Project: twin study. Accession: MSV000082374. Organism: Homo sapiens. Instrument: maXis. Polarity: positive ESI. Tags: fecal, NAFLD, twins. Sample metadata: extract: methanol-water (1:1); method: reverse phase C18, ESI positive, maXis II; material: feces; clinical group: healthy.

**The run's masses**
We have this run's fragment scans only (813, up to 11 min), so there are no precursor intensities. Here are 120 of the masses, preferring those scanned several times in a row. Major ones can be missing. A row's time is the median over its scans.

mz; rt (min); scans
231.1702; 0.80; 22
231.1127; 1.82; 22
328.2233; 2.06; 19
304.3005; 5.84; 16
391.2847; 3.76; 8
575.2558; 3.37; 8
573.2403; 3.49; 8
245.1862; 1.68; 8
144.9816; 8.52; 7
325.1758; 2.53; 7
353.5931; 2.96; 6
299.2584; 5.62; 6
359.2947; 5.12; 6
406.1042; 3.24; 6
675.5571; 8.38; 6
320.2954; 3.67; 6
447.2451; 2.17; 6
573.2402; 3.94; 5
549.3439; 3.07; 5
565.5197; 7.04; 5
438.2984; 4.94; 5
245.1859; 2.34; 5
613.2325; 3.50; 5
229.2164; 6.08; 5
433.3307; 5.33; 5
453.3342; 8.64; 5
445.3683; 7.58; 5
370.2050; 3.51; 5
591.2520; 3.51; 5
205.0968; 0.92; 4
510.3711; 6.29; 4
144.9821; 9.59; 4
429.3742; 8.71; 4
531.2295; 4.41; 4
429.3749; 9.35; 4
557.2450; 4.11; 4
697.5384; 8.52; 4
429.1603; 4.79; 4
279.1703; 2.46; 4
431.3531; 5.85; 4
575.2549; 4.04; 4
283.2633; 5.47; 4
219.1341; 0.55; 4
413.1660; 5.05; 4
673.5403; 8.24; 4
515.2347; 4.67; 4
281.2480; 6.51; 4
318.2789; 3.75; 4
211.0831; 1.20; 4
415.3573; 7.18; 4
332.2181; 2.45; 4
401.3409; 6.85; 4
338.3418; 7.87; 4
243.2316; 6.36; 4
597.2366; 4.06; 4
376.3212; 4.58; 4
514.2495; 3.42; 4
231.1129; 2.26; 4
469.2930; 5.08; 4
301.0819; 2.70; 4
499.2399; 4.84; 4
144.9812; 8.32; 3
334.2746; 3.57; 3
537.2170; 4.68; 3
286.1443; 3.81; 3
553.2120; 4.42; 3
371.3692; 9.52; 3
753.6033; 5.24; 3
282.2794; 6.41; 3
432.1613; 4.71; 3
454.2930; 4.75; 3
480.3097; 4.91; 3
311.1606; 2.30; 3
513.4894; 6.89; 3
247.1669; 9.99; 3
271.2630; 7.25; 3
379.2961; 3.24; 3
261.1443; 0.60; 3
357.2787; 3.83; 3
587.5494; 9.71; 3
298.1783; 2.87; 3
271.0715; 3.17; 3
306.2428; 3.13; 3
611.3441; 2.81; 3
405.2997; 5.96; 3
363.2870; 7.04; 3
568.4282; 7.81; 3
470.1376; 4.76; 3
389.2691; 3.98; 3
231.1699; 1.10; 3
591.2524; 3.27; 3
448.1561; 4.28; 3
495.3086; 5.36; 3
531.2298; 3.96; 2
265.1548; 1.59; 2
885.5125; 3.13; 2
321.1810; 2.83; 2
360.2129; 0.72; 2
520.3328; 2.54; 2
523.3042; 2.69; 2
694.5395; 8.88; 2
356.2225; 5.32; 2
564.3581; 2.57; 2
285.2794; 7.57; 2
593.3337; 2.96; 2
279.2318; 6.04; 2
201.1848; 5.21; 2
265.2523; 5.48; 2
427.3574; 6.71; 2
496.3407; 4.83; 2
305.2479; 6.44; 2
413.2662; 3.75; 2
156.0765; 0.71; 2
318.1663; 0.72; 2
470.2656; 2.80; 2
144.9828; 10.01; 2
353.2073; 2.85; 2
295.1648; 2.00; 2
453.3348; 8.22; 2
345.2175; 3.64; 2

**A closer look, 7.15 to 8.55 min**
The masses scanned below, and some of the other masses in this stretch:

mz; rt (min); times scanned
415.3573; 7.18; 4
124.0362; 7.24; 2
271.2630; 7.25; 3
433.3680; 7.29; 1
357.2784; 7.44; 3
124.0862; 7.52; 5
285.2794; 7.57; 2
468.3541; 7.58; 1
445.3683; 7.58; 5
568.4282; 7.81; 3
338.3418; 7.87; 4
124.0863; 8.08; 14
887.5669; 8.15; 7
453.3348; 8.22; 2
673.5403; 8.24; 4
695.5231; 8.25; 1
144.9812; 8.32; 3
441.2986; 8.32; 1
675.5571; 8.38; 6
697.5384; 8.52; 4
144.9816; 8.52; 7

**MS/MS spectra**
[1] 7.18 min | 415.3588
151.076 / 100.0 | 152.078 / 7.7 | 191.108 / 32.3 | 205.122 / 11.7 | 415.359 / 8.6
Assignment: Best ion formula, uncertain: C28H47O2+. Confidence 0.87. Likely class: Prenol lipids.
Peak assignments: 151.076 = C9H11O2+; 205.122 = C13H17O2+; 415.359 = C28H47O2+ (precursor)
Chance of each structure for C28H46O2 [M+H]+: 28% CC(C)=CCCC(C)CCCC(C)CCCC1(C)CCc2cc(O)c(C)c(C)c2O1; 13% CC(C)=CCCC(C)CCCC(C)CCCC1(C)CCc2c(C)c(O)cc(C)c2O1; 59% none of these

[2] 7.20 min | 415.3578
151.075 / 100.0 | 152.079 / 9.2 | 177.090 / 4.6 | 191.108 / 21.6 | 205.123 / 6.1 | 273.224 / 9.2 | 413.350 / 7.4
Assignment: Best ion formula, uncertain: C28H47O2+. This scan alone may not settle the call. Confidence 0.81.
Peak assignments: 151.075 = C9H11O2+; 177.090 = C11H13O2+; 205.123 = C13H17O2+
Chance of each structure for C28H46O2 [M+H]+: 10% dehydro-gamma-tocopherol, Cc1c(O)cc2c(c1C)OC(C)(CCCC(C)CCCC(C)CCCC(C)C)C=C2; 6% CC(=CCCC1(C)CCc2cc(O)c(C)c(C)c2O1)CCCC(C)CCCC(C)C; 6% CC(C)=CCCC(C)CCCC(C)CCCC1(C)CCc2cc(O)c(C)c(C)c2O1; 4% CC(=CCCC(C)CCCC1(C)CCc2c(C)c(O)cc(C)c2O1)CCCC(C)C; 4% CC(=CCCC(C)CCCC1(C)CCc2cc(O)c(C)c(C)c2O1)CCCC(C)C; 70% none of these

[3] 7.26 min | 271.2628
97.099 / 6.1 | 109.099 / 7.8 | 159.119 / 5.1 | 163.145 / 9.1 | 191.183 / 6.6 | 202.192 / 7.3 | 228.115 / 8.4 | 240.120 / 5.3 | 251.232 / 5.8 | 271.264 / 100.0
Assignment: Best ion formula, uncertain: C17H35O2+.

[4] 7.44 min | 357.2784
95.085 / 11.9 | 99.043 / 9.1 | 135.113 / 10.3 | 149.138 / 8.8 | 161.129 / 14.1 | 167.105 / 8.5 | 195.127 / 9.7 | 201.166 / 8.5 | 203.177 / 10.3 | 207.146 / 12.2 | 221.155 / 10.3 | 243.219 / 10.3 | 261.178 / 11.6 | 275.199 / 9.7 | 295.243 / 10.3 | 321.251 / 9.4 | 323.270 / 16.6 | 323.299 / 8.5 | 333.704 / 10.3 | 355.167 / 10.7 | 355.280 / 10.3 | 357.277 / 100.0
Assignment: Best ion formula, uncertain: C24H37O2+.

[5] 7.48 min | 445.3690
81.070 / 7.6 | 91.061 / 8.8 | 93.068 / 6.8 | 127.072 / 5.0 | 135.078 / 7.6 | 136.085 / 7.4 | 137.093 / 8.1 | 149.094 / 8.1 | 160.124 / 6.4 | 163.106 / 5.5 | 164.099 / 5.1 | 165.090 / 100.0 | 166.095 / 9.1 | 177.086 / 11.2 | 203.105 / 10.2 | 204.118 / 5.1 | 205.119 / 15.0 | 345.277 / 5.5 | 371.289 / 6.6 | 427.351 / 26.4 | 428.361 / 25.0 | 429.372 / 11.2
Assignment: Best ion formula, uncertain: C29H49O3+. This scan alone may not settle the call. Confidence 0.90.
Peak assignments: 81.070 = C6H9+; 165.090 = C10H13O2+; 203.105 = C13H15O2+; 345.277 = C23H37O2+; 428.361 = C29H48O2+•

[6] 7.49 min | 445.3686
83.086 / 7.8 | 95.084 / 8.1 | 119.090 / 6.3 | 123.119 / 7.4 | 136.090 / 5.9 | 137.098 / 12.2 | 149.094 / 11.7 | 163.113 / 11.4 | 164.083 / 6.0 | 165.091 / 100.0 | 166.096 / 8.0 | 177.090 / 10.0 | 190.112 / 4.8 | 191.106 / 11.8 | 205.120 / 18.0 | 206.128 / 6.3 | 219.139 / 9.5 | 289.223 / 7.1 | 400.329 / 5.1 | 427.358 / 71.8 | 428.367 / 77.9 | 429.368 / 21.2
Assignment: C29H49O3+; most likely C29H48O3 as [M+H]+. No structure assigned. Confidence 0.82. Likely class: Prenol lipids.
Peak assignments: 83.086 = C6H11+; 95.084 = C7H11+; 165.091 = C10H13O2+; 177.090 = C11H13O2+; 191.106 = C12H15O2+; 205.120 = C13H17O2+; 427.358 = C29H47O2+
Chance of each structure for C29H48O3 [M+H]+: 4% Cc1c(C)c2c(c(C)c1O)CC(=O)C(C)(CCCC(C)CCCC(C)CCCC(C)C)O2; 3% Cc1c(C)c2c(c(C)c1O)CCC(C)(CCCC(C)CCCC(C)CCCC(C)C=O)O2 (in silico); 3% Cc1c(C)c2c(c(C)c1O)CCC(C)(CCCC(C)CCCC(C)CCCC1(C)CO1)O2 (in silico); 90% none of these

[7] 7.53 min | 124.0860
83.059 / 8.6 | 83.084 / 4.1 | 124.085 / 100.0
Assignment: Ion formula C6H10N3+; adduct and structure open. This scan alone may not settle the call. Confidence 0.96.
Peak assignments: 83.059 = C4H7N2+; 124.085 = C6H10N3+ (precursor)

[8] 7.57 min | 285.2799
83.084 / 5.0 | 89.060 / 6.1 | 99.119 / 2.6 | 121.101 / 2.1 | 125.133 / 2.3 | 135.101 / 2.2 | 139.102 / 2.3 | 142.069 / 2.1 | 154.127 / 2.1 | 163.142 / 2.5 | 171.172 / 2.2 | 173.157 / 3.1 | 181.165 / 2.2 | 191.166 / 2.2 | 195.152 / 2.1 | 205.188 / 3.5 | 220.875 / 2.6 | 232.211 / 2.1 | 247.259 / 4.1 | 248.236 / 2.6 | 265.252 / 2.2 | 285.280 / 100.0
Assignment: Small ions: 125.133 C9H17+, 89.060 C4H9O2+.

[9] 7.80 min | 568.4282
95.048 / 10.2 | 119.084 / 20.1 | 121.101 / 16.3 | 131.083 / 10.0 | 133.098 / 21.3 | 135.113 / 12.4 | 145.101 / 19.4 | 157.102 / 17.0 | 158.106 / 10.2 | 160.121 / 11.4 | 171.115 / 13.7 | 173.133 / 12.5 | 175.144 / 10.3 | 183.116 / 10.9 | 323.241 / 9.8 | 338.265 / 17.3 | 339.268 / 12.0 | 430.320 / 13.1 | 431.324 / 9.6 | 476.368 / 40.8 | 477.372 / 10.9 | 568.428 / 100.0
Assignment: Small ions: 173.133 C13H17+, 145.101 C11H13+, 121.101 C9H13+.

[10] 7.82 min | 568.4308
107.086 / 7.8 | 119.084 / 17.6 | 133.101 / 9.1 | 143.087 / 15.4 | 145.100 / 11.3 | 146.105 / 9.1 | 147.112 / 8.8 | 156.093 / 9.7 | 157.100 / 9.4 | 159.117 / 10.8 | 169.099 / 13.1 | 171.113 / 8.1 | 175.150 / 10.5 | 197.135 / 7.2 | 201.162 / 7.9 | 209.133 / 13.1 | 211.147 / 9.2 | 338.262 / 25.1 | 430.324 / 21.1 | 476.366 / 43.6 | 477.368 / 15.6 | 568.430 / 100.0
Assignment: Small ions: 157.100 C12H13+, 145.100 C11H13+, 133.101 C10H13+, 119.084 C9H11+.

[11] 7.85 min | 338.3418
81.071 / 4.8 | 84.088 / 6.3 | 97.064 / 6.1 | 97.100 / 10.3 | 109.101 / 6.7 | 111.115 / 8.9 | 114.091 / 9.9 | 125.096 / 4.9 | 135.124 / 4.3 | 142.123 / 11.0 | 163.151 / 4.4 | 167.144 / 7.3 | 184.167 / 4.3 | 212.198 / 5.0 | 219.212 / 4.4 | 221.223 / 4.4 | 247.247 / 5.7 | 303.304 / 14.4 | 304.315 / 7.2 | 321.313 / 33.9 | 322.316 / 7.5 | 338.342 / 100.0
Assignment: Tentatively the lipid FA 22:1 amide (C22H43NO, [M+H]+). Confidence 0.55.
Peak assignments: 97.064 = C6H9O+; 97.100 = C7H13+; 109.101 = C8H13+; 114.091 = C6H12NO+; 125.096 = C8H13O+; 142.123 = C8H16NO+; 303.304 = C22H39+; 321.313 = C22H41O+; 338.342 = C22H44NO+ (precursor)

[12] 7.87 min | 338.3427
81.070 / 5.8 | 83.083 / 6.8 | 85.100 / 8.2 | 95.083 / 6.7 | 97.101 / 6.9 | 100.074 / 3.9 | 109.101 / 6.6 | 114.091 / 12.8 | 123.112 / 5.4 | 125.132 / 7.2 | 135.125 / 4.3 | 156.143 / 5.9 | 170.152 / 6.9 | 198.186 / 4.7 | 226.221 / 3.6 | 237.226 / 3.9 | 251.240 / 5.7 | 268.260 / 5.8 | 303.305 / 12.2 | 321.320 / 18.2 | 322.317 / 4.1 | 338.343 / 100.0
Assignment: Best ion formula, uncertain: C22H44NO+.

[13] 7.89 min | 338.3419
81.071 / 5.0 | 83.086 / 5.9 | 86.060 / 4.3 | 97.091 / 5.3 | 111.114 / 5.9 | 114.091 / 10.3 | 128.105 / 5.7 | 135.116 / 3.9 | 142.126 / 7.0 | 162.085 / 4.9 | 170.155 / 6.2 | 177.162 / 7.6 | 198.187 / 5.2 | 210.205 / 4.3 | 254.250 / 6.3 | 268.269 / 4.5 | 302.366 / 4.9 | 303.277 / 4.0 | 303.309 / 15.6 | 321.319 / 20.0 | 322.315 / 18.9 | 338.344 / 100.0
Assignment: Small ions: 135.116 C10H15+, 86.060 C4H8NO+, 83.086 C6H11+.

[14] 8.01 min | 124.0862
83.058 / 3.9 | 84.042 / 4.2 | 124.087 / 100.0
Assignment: Ion formula C6H10N3+; adduct and structure open. This scan alone may not settle the call.

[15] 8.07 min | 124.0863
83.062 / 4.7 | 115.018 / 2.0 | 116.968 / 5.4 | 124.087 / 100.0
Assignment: Ion formula C6H10N3+; adduct and structure open. This scan alone may not settle the call.

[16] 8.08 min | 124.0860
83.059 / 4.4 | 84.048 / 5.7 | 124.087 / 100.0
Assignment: Best ion formula, uncertain: C6H10N3+. This scan alone may not settle the call.

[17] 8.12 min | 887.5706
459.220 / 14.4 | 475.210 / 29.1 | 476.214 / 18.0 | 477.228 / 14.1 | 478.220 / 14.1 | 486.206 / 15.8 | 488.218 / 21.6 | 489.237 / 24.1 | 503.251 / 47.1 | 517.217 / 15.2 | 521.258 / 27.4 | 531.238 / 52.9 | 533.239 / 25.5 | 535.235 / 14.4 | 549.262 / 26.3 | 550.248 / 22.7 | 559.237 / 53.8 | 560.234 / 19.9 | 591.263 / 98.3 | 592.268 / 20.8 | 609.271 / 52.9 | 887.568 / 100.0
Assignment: Best ion formula, uncertain: C55H75N4O6+. Confidence 0.56. Likely class: Tetrapyrroles and derivatives.
Peak assignments: 459.220 = C23H31N4O6+; 476.214 = C27H30N3O5+; 478.220 = C28H32NO6+; 486.206 = C33H28NO3+; 489.237 = C29H33N2O5+; 503.251 = C30H35N2O5+; 517.217 = C29H31N3O6+•; 531.238 = C33H31N4O3+; 535.235 = C32H31N4O4+; 549.262 = C36H37O5+; 591.263 = C37H37NO6+•; 609.271 = C35H37N4O6+; 887.568 = C55H75N4O6+ (precursor)
Chance of each structure for C55H74N4O6 [M+H]+: 32% Bacteriochlorophyll B, CC=C1c2cc3[nH]c4c(c3C)C(=O)C(C(=O)OC)c4c3nc(cc4[nH]c(cc(n2)C1C)c(C(C)=O)c4C)C(C)C3CCC(=O)OCC=C(C)CCCC(C)CCCC(C)CCCC(C)C; 68% none of these

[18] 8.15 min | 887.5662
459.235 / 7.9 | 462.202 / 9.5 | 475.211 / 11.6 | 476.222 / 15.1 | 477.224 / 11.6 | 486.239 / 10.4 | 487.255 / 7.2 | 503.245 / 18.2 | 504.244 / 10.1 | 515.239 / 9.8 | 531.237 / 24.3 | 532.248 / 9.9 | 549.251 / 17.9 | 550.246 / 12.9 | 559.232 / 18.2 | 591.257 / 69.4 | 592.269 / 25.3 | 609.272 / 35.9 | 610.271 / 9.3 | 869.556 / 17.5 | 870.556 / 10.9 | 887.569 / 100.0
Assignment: Best ion formula, uncertain: C55H75N4O6+. Confidence 0.58. Likely class: Tetrapyrroles and derivatives.
Peak assignments: 476.222 = C32H30NO3+; 503.245 = C32H31N4O2+; 531.237 = C33H31N4O3+; 532.248 = C35H34NO4+; 549.251 = C33H33N4O4+; 550.246 = C34H34N2O5+•; 559.232 = C34H31N4O4+; 591.257 = C35H35N4O5+; 592.269 = C37H38NO6+; 609.272 = C35H37N4O6+; 869.556 = C55H73N4O5+; 870.556 = C55H74N4O5+•; 887.569 = C55H75N4O6+ (precursor)
Chance of each structure for C55H74N4O6 [M+H]+: 21% Bacteriochlorophyll B, CC=C1c2cc3[nH]c4c(c3C)C(=O)C(C(=O)OC)c4c3nc(cc4[nH]c(cc(n2)C1C)c(C(C)=O)c4C)C(C)C3CCC(=O)OCC=C(C)CCCC(C)CCCC(C)CCCC(C)C; 5% C=Cc1c(=CO)c2cc3nc(c4c5nc(cc6[nH]c(cc1[nH]2)c(C)c6CC)=C(C)C5=C(O)C4C(=O)OC)C(CCC(=O)OCC=C(C)CCCC(C)CCCC(C)CCCC(C)C)C3C; 74% none of these

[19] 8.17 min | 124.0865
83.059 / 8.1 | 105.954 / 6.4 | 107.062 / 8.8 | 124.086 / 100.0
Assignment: Ion formula C6H10N3+; adduct and structure open. This scan alone may not settle the call.

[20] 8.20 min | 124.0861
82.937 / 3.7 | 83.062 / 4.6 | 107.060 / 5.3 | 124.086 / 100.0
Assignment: Best ion formula, uncertain: C6H10N3+.

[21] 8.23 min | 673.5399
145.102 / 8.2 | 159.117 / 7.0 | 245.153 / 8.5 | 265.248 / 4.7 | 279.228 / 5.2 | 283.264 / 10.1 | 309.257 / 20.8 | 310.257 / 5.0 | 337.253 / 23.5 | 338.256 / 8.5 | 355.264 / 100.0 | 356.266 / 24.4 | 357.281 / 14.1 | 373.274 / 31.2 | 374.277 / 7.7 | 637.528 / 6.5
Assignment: C42H73O6+; most likely C42H72O6 as [M+H]+. No structure assigned. Confidence 0.92. Likely class: Steroids and steroid derivatives.
Peak assignments: 145.102 = C11H13+; 159.117 = C12H15+; 245.153 = C16H21O2+; 309.257 = C23H33+; 337.253 = C24H33O+; 355.264 = C24H35O2+; 373.274 = C24H37O3+
Chance of each structure for C42H72O6 [M+H]+: 9% CCCCCCC(O)CCCCCCCCCCC(=O)OC1CCC2(C)C(CCC3C2CC(=O)C2(C)C(C(C)CCC(=O)O)CCC32)C1 (in silico); 7% CCCCCCCCC=CCCCCCCCC(=O)OC1CCC2(C)C(C1)CC(O)C1C2CC(O)C2(C)C(C(C)CCC(=O)O)CCC12; 84% none of these

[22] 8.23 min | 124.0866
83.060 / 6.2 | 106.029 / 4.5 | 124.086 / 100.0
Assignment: Ion formula C6H10N3+; adduct and structure open. This scan alone may not settle the call. Confidence 0.98.
Peak assignments: 83.060 = C4H7N2+; 124.086 = C6H10N3+ (precursor)

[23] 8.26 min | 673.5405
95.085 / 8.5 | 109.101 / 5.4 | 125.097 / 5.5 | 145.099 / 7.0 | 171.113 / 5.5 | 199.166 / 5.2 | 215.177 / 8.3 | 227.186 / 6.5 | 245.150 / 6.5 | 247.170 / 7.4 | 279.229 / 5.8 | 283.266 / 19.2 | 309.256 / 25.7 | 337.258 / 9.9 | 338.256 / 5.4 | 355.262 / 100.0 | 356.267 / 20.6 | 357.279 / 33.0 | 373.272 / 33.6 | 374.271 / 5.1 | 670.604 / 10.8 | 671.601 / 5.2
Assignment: Tentatively CCCCCCCCC=CCCCCCCCC(=O)OC1CCC2(C)C(C1)CC(O)C1C2CC(O)C2(C)C(C(C)CCC(=O)O)CCC12 or a related isomer (C42H72O6, [M+H]+). Confidence 0.67. Likely class: Steroids and steroid derivatives.
Peak assignments: 95.085 = C7H11+; 109.101 = C8H13+; 279.229 = C18H31O2+; 309.256 = C23H33+; 337.258 = C17H37O6+; 355.262 = C24H35O2+; 357.279 = C24H37O2+; 373.272 = C24H37O3+

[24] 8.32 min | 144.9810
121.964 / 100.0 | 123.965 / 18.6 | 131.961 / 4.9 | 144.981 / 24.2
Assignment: Likely inorganic or metal-containing ion. Confidence 0.80.

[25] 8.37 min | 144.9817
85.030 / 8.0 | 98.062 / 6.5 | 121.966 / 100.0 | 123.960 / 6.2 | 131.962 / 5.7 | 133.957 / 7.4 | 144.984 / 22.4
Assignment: Best ion formula, uncertain: C2H7ClO3P+. Some main peaks are unassigned, so the spectrum may be mixed.

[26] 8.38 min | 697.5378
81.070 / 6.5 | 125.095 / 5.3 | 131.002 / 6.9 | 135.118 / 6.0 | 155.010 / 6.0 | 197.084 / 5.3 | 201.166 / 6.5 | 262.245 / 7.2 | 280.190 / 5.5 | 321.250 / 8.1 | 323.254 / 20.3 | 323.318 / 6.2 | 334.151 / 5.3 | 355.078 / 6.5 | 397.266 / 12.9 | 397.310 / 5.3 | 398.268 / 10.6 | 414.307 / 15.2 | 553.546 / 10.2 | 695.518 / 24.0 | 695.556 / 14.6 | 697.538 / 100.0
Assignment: Best ion formula, uncertain: C42H74NaO6+. Another ion of the same compound would help confirm this.

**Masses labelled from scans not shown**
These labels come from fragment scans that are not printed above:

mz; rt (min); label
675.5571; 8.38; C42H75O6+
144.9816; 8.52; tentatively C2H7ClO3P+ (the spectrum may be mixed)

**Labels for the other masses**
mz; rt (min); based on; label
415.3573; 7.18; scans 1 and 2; tentatively C28H47O2+
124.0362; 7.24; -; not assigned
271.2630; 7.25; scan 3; tentatively C17H35O2+
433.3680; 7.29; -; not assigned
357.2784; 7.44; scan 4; tentatively C24H37O2+
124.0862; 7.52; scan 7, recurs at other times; probably C6H10N3+ (perhaps background, or a peak's tail)
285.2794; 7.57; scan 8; not assigned
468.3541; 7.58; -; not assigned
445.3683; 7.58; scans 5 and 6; probably C29H48O3 [M+H]+
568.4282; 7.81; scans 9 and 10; not assigned
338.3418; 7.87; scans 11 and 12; tentatively FA 22:1 amide, C22H43NO [M+H]+, usually a lab contaminant
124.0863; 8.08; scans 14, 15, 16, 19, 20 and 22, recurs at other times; probably C6H10N3+ (perhaps background, or a peak's tail)
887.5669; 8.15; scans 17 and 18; tentatively C55H75N4O6+
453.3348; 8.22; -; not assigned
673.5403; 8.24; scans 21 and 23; tentatively CCCCCCCCC=CCCCCCCCC(=O)OC1CCC2(C)C(C1)CC(O)C1C2CC(O)C2(C)C(C(C)CCC(=O)O)CCC12 or an isomer, C42H72O6 [M+H]+
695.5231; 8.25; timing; probably [M+Na]+ of the molecule that gives 673.5403 (C42H72O6)
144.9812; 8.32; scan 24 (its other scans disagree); probably an inorganic or metal-containing ion
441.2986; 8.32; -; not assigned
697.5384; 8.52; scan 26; tentatively C42H74NaO6+

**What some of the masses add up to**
- At 8.24 min, 2 masses probably come from one molecule, tentatively CCCCCCCCC=CCCCCCCCC(=O)OC1CCC2(C)C(C1)CC(O)C1C2CC(O)C2(C)C(C(C)CCC(=O)O)CCC12 or an isomer (C42H72O6): 673.5403 [M+H]+ and 695.5231 [M+Na]+.